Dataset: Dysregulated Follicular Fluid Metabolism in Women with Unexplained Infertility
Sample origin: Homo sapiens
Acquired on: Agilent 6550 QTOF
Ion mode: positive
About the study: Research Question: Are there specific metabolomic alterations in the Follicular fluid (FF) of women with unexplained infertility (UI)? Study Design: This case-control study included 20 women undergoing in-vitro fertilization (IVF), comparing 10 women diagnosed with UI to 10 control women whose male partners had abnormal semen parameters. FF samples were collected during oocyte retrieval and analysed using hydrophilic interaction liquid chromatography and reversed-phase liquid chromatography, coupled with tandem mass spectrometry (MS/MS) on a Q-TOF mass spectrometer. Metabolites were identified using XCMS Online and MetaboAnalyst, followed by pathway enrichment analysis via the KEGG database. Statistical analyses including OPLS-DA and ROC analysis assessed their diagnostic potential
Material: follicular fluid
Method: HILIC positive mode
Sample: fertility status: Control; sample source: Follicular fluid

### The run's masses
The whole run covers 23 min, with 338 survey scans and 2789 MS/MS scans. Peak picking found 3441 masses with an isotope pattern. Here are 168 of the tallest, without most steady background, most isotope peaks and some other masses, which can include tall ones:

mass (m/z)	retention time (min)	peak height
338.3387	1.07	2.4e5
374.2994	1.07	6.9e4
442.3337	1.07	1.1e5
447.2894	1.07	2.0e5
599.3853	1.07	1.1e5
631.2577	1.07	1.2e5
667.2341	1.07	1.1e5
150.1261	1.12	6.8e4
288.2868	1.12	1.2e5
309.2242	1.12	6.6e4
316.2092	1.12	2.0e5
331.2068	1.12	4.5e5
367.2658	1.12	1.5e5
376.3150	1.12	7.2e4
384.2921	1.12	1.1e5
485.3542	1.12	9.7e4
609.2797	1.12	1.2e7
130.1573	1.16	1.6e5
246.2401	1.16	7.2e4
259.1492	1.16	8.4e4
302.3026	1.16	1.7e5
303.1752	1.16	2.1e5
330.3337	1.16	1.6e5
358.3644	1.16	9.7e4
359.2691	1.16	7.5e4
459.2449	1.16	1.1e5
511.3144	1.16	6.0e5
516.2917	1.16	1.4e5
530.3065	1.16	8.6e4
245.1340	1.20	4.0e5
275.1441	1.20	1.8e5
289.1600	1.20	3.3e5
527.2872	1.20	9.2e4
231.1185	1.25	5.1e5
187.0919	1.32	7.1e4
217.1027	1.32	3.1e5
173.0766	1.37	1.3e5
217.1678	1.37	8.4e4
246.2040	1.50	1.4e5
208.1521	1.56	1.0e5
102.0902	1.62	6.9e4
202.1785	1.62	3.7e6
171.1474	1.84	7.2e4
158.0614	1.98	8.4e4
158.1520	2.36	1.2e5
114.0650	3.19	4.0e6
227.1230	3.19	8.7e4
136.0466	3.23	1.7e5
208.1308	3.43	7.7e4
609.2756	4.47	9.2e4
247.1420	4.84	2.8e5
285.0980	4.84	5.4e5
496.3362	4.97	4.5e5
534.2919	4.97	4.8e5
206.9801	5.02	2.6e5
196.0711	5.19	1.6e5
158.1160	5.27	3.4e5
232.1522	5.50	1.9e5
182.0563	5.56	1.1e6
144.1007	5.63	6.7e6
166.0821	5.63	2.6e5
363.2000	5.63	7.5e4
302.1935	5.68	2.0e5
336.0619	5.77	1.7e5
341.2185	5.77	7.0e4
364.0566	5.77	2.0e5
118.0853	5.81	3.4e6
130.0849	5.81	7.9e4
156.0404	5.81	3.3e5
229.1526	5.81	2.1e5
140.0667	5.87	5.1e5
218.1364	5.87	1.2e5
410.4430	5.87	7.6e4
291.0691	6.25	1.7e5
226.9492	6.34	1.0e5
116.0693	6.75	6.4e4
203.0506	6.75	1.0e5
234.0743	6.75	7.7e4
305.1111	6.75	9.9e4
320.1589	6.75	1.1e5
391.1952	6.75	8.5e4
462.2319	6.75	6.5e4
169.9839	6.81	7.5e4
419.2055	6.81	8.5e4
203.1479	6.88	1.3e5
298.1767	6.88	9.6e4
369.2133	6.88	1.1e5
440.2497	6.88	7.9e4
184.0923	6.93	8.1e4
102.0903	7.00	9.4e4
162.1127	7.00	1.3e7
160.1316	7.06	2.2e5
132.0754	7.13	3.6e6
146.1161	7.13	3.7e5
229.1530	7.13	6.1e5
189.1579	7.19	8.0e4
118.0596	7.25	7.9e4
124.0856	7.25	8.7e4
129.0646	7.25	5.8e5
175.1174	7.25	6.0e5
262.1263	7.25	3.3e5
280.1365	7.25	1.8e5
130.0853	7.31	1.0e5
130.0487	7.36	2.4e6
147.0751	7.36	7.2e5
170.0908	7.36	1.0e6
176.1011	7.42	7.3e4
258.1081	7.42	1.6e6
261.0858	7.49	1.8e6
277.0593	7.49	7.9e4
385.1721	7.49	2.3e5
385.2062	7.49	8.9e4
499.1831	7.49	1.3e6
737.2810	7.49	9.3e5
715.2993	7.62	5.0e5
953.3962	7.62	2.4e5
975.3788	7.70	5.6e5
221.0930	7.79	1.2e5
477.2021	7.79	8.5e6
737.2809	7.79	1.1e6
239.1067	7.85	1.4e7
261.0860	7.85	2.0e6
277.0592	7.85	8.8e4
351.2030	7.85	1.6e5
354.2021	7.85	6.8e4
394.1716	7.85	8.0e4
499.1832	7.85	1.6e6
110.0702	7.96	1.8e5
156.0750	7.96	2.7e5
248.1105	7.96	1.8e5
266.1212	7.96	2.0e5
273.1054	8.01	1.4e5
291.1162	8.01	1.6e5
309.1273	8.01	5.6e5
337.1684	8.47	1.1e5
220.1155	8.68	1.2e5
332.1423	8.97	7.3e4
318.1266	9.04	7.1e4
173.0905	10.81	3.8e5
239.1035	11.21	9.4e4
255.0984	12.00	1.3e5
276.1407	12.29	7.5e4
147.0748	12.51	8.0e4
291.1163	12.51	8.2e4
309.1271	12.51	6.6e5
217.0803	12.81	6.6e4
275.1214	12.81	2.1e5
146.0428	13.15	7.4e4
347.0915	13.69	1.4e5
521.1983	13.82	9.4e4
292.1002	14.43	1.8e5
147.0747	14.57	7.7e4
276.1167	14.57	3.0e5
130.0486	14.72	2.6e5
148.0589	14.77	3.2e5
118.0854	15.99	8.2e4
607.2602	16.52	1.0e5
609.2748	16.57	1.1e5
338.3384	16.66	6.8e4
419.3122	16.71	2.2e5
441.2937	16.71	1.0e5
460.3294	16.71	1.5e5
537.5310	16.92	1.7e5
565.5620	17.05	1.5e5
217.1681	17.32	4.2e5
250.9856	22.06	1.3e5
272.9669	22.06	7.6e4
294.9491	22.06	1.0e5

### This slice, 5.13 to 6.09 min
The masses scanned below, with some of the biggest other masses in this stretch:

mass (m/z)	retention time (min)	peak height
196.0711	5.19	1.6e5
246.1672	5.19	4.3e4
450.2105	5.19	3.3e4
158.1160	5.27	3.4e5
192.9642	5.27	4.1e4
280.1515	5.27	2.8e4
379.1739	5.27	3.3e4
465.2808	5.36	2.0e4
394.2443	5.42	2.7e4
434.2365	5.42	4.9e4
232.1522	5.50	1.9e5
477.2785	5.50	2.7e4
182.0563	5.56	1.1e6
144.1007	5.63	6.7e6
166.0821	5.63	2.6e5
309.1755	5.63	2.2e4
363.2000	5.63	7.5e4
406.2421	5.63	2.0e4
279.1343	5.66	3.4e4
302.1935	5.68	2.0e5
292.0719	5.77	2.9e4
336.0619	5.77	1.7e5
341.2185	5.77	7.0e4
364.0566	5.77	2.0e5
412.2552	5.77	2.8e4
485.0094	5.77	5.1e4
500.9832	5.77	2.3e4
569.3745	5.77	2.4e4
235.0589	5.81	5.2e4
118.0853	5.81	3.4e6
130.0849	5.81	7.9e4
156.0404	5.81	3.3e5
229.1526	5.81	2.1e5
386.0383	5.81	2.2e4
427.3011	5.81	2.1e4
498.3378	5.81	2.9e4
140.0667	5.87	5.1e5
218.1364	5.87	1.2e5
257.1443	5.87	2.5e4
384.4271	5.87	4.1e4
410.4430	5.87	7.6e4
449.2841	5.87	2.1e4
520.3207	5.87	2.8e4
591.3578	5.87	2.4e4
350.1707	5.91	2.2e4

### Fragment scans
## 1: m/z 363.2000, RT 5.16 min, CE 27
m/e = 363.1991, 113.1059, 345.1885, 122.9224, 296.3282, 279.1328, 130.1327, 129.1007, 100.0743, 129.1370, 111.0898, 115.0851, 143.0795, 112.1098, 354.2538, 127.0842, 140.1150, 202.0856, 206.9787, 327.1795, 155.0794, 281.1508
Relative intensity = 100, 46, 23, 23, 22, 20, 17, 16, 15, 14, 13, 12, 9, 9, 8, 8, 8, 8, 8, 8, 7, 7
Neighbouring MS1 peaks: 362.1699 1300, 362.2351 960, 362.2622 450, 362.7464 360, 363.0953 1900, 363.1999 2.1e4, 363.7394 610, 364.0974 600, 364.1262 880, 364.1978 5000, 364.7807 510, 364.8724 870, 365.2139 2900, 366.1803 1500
Losses from the precursor: H2O to 345.1885, 2 H2O to 327.1795. By mass alone: 143.0795 C6H11N2O2+, 130.1327 C6H16N3+, 129.1370 C7H17N2+, 115.0851 C5H11N2O+, 113.1059 C6H13N2+.

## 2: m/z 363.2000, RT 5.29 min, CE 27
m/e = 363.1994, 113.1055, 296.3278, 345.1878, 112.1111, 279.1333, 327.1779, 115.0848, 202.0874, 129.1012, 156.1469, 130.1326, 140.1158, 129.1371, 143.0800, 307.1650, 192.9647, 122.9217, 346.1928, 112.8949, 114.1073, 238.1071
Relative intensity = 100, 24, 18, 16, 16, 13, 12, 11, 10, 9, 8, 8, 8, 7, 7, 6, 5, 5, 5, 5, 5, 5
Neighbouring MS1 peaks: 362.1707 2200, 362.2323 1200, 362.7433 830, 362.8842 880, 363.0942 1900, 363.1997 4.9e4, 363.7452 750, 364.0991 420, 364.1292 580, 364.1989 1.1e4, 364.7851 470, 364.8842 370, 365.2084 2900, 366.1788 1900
Losses from the precursor: H2O to 345.1878, 2 H2O to 327.1779. By mass alone: 143.0800 C6H11N2O2+, 130.1326 C6H16N3+, 129.1371 C7H17N2+, 115.0848 C5H11N2O+, 113.1055 C6H13N2+, 112.1111 C7H14N+.

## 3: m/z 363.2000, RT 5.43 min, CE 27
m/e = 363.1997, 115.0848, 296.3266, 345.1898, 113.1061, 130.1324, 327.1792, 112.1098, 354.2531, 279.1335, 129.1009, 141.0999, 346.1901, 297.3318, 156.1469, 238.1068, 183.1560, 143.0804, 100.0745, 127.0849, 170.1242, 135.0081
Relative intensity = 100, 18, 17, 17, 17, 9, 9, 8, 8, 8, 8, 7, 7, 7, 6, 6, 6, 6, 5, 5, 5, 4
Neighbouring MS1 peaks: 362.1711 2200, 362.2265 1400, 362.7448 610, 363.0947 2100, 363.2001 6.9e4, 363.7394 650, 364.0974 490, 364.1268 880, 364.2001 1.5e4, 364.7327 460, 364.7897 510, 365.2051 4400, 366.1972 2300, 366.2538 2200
Losses from the precursor: H2O to 345.1898, 2 H2O to 327.1792. By mass alone: 143.0804 C6H11N2O2+, 130.1324 C6H16N3+, 115.0848 C5H11N2O+, 113.1061 C6H13N2+.

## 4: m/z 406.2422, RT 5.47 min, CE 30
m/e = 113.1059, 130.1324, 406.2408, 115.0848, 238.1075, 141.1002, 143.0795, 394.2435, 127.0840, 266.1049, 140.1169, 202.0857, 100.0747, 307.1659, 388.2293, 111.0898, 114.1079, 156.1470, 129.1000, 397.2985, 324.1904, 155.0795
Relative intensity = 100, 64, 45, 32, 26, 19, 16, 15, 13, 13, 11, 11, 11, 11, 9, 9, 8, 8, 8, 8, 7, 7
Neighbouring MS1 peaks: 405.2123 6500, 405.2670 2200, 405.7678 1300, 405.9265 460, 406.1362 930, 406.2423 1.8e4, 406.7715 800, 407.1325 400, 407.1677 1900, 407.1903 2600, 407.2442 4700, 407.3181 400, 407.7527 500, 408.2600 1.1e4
By mass alone: 143.0795 C6H11N2O2+, 140.1169 C7H14N3+, 130.1324 C6H16N3+, 115.0848 C5H11N2O+, 113.1059 C6H13N2+, 111.0898 C6H11N2+.

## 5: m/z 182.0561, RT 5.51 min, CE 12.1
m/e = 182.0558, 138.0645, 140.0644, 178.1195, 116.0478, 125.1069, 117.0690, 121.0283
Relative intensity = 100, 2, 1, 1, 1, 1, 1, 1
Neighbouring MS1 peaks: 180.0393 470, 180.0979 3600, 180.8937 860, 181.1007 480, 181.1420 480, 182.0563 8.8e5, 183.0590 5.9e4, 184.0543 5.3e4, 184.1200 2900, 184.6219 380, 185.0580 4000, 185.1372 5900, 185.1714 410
Best ion formula, uncertain: C7H13KNO2+. Another ion of the same compound would help confirm this.

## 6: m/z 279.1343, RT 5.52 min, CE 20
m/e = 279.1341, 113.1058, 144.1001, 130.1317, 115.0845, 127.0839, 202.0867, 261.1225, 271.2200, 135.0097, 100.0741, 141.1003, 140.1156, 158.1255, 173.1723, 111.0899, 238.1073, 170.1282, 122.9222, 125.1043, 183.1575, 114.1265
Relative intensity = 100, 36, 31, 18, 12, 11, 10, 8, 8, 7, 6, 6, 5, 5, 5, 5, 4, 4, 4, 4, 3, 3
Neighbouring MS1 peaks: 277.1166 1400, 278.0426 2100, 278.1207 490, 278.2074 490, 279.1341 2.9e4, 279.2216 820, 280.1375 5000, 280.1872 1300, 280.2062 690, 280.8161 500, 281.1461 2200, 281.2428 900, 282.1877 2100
Losses from the precursor: H2O to 261.1225. By mass alone: 114.1265 C7H16N+, 113.1058 C6H13N2+, 111.0899 C6H11N2+.

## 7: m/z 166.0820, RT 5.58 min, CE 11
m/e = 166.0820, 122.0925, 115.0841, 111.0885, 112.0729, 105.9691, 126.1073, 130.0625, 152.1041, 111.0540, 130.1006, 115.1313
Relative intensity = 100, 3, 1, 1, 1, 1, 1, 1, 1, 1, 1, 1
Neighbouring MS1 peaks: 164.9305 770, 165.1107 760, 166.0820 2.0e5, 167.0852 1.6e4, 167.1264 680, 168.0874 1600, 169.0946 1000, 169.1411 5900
Comes out with scan 5, and the two masses fit one molecule, C7H13NO2, as [M+K]+ there and [M+Na]+ here. The ion is then C7H13NNaO2+.

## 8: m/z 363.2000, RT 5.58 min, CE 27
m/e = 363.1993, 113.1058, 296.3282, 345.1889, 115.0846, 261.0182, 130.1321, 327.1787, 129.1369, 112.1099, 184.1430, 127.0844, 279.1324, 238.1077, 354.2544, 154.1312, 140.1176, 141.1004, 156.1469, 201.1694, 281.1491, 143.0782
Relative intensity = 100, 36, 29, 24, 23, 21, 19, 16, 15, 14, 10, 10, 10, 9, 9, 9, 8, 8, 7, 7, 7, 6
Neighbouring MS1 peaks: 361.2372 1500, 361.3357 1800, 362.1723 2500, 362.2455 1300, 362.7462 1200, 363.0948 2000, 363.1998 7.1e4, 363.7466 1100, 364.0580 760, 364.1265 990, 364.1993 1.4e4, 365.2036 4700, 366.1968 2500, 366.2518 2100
Losses from the precursor: H2O to 345.1889, 2 H2O to 327.1787. By mass alone: 130.1321 C6H16N3+, 129.1369 C7H17N2+, 113.1058 C6H13N2+.

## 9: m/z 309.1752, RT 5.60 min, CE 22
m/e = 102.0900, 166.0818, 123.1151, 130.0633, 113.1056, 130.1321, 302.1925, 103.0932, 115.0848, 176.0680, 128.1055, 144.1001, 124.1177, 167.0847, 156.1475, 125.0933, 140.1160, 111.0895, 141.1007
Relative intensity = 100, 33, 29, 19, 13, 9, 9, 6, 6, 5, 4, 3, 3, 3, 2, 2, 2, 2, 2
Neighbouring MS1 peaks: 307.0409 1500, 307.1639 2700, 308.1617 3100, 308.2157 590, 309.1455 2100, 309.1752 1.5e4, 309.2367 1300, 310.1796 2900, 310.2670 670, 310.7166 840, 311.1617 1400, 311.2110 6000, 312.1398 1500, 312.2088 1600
Elutes with scan 5, and the two masses fit one molecule, C7H13NO2, as [M+K]+ there and [2M+Na]+ here. Without that clue: By mass alone: 130.1321 C6H16N3+, 123.1151 C9H15+, 115.0848 C5H11N2O+, 113.1056 C6H13N2+. Ranked ion formulas (unconfirmed): C11H25N4O6+ 0.14.

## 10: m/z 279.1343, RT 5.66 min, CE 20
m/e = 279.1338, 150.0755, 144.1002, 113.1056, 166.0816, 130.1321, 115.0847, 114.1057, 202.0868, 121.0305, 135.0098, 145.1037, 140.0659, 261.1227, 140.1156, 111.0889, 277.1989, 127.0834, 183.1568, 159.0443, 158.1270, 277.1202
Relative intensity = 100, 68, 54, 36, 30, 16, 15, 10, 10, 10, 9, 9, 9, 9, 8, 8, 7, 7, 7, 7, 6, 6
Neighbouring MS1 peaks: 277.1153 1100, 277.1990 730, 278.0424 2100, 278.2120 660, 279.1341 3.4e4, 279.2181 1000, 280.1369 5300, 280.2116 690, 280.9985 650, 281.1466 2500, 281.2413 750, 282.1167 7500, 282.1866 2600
Losses from the precursor: H2O to 261.1227. By mass alone: 115.0847 C5H11N2O+, 113.1056 C6H13N2+.

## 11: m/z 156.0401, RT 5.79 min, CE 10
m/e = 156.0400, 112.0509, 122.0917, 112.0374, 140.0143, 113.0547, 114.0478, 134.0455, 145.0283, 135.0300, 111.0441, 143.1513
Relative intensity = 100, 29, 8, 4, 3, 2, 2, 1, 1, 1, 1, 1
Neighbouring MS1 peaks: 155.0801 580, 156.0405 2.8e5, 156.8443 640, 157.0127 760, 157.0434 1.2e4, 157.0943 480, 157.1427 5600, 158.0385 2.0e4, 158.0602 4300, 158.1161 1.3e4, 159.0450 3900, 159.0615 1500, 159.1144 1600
Best ion formula, uncertain: C5H11KNO2+. Another ion of the same compound would help confirm this.
Peaks: 112.0509 = C4H11KN+ loss of CO2; 156.0400 = precursor

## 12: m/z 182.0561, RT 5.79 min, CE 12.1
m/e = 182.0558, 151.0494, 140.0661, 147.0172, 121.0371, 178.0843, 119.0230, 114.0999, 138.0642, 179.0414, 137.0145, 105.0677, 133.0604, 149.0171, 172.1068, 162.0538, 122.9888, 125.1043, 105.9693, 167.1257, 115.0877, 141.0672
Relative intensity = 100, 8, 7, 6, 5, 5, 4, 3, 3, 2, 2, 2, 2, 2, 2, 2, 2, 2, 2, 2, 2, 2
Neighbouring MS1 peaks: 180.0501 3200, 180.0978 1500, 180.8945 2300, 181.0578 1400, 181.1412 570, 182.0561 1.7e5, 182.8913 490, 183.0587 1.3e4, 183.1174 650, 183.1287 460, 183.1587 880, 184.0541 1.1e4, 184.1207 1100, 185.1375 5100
Best ion formula, uncertain: C7H13KNO2+. Another ion of the same compound would help confirm this.

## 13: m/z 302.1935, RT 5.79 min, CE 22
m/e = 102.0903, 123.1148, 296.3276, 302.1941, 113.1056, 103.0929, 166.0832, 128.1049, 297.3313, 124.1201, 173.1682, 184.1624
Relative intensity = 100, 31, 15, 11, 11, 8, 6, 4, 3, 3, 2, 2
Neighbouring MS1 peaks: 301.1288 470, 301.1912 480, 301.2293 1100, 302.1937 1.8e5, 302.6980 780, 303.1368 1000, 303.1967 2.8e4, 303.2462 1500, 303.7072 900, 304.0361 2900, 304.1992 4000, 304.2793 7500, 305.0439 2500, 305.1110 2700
Likely formula C15H27NO5 ([M+H]+, ion C15H28NO5+). A better scan would help confirm this.
Peaks: 102.0903 = C5H12NO+; 123.1148 = C9H15+; 128.1049 = C7H14NO+; 302.1941 = precursor
Ranked candidates for C15H27NO5 [M+H]+: 39% CC1(C)CC(OC(=O)CCC(=O)O)CC(C)(C)N1CCO; 8% CCON1C(C)(C)CC(OC(=O)CCC(=O)O)CC1(C)C; 4% CC(O)N1C(C)(C)CC(OC(=O)CCC(=O)O)CC1(C)C; 49% other

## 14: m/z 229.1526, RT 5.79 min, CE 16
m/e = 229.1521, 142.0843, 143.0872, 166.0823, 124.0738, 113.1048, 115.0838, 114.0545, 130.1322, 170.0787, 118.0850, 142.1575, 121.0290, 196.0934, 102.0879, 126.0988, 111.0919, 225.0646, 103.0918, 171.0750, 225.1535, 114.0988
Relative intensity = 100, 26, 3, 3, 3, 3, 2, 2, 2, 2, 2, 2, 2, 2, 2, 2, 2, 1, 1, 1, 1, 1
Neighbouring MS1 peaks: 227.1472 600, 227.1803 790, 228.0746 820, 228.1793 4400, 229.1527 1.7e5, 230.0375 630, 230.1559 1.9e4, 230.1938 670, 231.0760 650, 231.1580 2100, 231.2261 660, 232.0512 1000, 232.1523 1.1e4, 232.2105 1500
Best ion formula, uncertain: C11H21N2O3+.
Peaks: 114.0545 = C5H8NO2+; 118.0850 = C5H12NO2+; 124.0738 = C7H10NO+; 142.0843 = C7H12NO2+ loss of C4H9NO; 142.1575 = C9H20N+ loss of C2HNO3; 171.0750 = C7H11N2O3+ loss of C4H10; 229.1521 = precursor

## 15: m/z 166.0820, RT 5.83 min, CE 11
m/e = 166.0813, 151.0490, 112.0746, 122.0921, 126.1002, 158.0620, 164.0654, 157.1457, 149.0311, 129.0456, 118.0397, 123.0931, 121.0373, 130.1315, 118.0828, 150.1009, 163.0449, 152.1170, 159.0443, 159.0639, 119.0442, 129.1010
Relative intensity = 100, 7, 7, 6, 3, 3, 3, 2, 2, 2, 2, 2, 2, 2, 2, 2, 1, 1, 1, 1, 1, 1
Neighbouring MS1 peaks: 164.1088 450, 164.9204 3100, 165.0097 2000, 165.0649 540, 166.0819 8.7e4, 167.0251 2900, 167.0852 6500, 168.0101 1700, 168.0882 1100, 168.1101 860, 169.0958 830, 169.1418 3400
This mass peaks at the same time as that of scan 5, and the two masses fit one molecule, C7H13NO2, as [M+K]+ there and [M+Na]+ here. Going by this scan only: Losses from the precursor: CO2 to 122.0921.

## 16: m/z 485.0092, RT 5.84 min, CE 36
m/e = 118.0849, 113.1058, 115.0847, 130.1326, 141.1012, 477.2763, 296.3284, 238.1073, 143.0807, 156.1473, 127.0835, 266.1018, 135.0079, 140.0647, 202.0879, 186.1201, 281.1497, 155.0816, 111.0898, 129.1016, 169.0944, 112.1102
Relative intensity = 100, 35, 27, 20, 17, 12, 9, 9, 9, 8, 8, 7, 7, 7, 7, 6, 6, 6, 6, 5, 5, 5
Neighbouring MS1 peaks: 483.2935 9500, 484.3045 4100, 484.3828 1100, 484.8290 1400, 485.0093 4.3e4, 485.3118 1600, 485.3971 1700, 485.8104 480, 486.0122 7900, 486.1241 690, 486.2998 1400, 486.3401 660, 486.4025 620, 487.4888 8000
By mass alone: 156.1473 C8H18N3+, 141.1012 C7H13N2O+, 130.1326 C6H16N3+, 129.1016 C6H13N2O+, 118.0849 C5H12NO2+, 115.0847 C5H11N2O+, 113.1058 C6H13N2+.

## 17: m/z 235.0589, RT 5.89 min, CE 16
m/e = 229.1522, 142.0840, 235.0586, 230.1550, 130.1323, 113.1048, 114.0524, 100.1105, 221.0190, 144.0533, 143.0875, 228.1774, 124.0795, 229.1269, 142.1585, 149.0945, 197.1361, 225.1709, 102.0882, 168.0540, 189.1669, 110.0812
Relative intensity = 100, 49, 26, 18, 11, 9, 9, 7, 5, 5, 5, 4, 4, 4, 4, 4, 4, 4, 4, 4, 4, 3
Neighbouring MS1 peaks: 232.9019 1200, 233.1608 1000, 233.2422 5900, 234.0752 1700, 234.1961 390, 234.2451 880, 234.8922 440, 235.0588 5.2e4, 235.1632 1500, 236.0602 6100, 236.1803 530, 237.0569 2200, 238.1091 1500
Unassigned.

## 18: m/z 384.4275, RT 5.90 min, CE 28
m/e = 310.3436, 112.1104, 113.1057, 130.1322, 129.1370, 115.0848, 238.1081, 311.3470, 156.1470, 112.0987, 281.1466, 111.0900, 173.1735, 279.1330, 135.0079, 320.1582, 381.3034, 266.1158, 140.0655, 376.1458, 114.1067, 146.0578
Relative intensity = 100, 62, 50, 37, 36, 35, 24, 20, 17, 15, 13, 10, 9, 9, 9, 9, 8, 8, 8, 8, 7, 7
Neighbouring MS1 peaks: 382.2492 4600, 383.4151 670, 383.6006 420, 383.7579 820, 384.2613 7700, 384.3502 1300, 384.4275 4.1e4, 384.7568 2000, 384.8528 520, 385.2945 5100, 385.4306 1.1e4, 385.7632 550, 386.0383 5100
By mass alone: 130.1322 C6H16N3+, 129.1370 C7H17N2+, 115.0848 C5H11N2O+, 113.1057 C6H13N2+, 112.1104 C7H14N+, 111.0900 C6H11N2+. Ranked ion formulas (unconfirmed): C24H54N3+ 0.26.

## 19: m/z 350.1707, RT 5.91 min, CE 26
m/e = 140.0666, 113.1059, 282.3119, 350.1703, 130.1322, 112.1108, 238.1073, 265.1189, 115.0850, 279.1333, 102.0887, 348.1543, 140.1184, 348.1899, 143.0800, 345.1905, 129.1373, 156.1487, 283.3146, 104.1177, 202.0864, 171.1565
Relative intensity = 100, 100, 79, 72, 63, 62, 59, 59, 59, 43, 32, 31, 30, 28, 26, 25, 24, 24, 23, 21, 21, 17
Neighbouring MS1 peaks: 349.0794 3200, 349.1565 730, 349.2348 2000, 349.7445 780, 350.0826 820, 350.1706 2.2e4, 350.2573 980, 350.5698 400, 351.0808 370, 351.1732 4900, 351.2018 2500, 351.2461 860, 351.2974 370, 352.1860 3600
By mass alone: 143.0800 C6H11N2O2+, 130.1322 C6H16N3+, 129.1373 C7H17N2+, 115.0850 C5H11N2O+, 113.1059 C6H13N2+, 112.1108 C7H14N+, 104.1177 C4H14N3+.

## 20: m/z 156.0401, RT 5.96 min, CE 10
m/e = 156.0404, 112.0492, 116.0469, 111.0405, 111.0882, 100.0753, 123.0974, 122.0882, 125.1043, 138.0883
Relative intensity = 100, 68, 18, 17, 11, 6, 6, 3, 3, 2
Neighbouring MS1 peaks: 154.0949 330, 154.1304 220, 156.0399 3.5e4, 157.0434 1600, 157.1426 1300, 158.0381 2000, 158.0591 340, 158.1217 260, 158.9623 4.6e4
Best ion formula, uncertain: C5H11KNO2+. Another ion of the same compound would help confirm this.

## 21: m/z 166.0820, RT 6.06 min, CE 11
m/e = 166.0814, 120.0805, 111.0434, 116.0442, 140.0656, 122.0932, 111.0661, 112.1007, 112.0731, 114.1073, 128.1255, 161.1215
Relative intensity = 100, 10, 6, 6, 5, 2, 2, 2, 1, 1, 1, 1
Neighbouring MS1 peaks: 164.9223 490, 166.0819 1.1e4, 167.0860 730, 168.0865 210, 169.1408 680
This mass peaks at the same time as that of scan 5, and the two masses fit one molecule, C7H13NO2, as [M+K]+ there and [M+Na]+ here. So this ion is probably C7H13NNaO2+.

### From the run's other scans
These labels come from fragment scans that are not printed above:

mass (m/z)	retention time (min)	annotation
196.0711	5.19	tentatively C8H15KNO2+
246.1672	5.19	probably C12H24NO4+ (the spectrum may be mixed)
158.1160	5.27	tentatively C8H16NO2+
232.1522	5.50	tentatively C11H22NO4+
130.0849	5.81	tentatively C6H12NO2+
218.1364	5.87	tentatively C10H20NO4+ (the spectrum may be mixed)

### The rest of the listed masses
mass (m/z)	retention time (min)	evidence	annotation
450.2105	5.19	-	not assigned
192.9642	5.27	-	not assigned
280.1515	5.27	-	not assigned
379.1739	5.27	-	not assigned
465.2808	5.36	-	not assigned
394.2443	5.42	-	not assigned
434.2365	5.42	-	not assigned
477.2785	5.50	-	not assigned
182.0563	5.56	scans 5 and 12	tentatively C7H13KNO2+, which with 144.1007, 166.0821 and 309.1755 fits [M+K]+ of C7H13NO2
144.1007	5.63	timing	probably [M+H]+ of the molecule that gives 182.0563 (tentatively C7H13NO2)
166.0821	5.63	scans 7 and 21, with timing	probably [M+Na]+ of the molecule that gives 182.0563 (tentatively C7H13NO2)
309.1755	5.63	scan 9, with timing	probably [2M+Na]+ of the molecule that gives 182.0563 (tentatively C7H13NO2)
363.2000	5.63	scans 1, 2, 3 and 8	not assigned
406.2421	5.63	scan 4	not assigned
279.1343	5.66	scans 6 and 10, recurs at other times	not assigned (perhaps background, or a peak's tail)
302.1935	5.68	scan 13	probably C15H27NO5 [M+H]+
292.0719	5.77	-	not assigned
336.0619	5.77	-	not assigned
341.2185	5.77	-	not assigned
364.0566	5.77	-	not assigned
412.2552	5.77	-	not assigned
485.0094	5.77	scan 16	not assigned
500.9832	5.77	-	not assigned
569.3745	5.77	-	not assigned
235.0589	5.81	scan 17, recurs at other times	not assigned (perhaps background, or a peak's tail)
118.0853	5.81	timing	probably [M+H]+ of the molecule that gives 156.0404 (tentatively C5H11NO2)
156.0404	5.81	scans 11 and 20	tentatively C5H11KNO2+, which with 118.0853, 140.0667 and 257.1443 fits [M+K]+ of C5H11NO2
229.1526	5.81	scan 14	tentatively C11H21N2O3+
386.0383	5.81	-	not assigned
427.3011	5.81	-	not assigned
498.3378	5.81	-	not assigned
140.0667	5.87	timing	probably [M+Na]+ of the molecule that gives 156.0404 (tentatively C5H11NO2)
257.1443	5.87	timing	probably [2M+Na]+ of the molecule that gives 156.0404 (tentatively C5H11NO2)
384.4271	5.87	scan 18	not assigned
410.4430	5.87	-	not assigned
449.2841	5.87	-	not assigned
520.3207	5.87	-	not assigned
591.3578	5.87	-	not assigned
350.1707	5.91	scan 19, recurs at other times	not assigned (perhaps background, or a peak's tail)

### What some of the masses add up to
- At 5.56 min, 4 masses probably come from one molecule, C7H13NO2: 182.0563 [M+K]+, 144.1007 [M+H]+, 166.0821 [M+Na]+ and 309.1755 [2M+Na]+.
- At 5.81 min, 4 masses probably come from one molecule, C5H11NO2: 156.0404 [M+K]+, 118.0853 [M+H]+, 140.0667 [M+Na]+ and 257.1443 [2M+Na]+.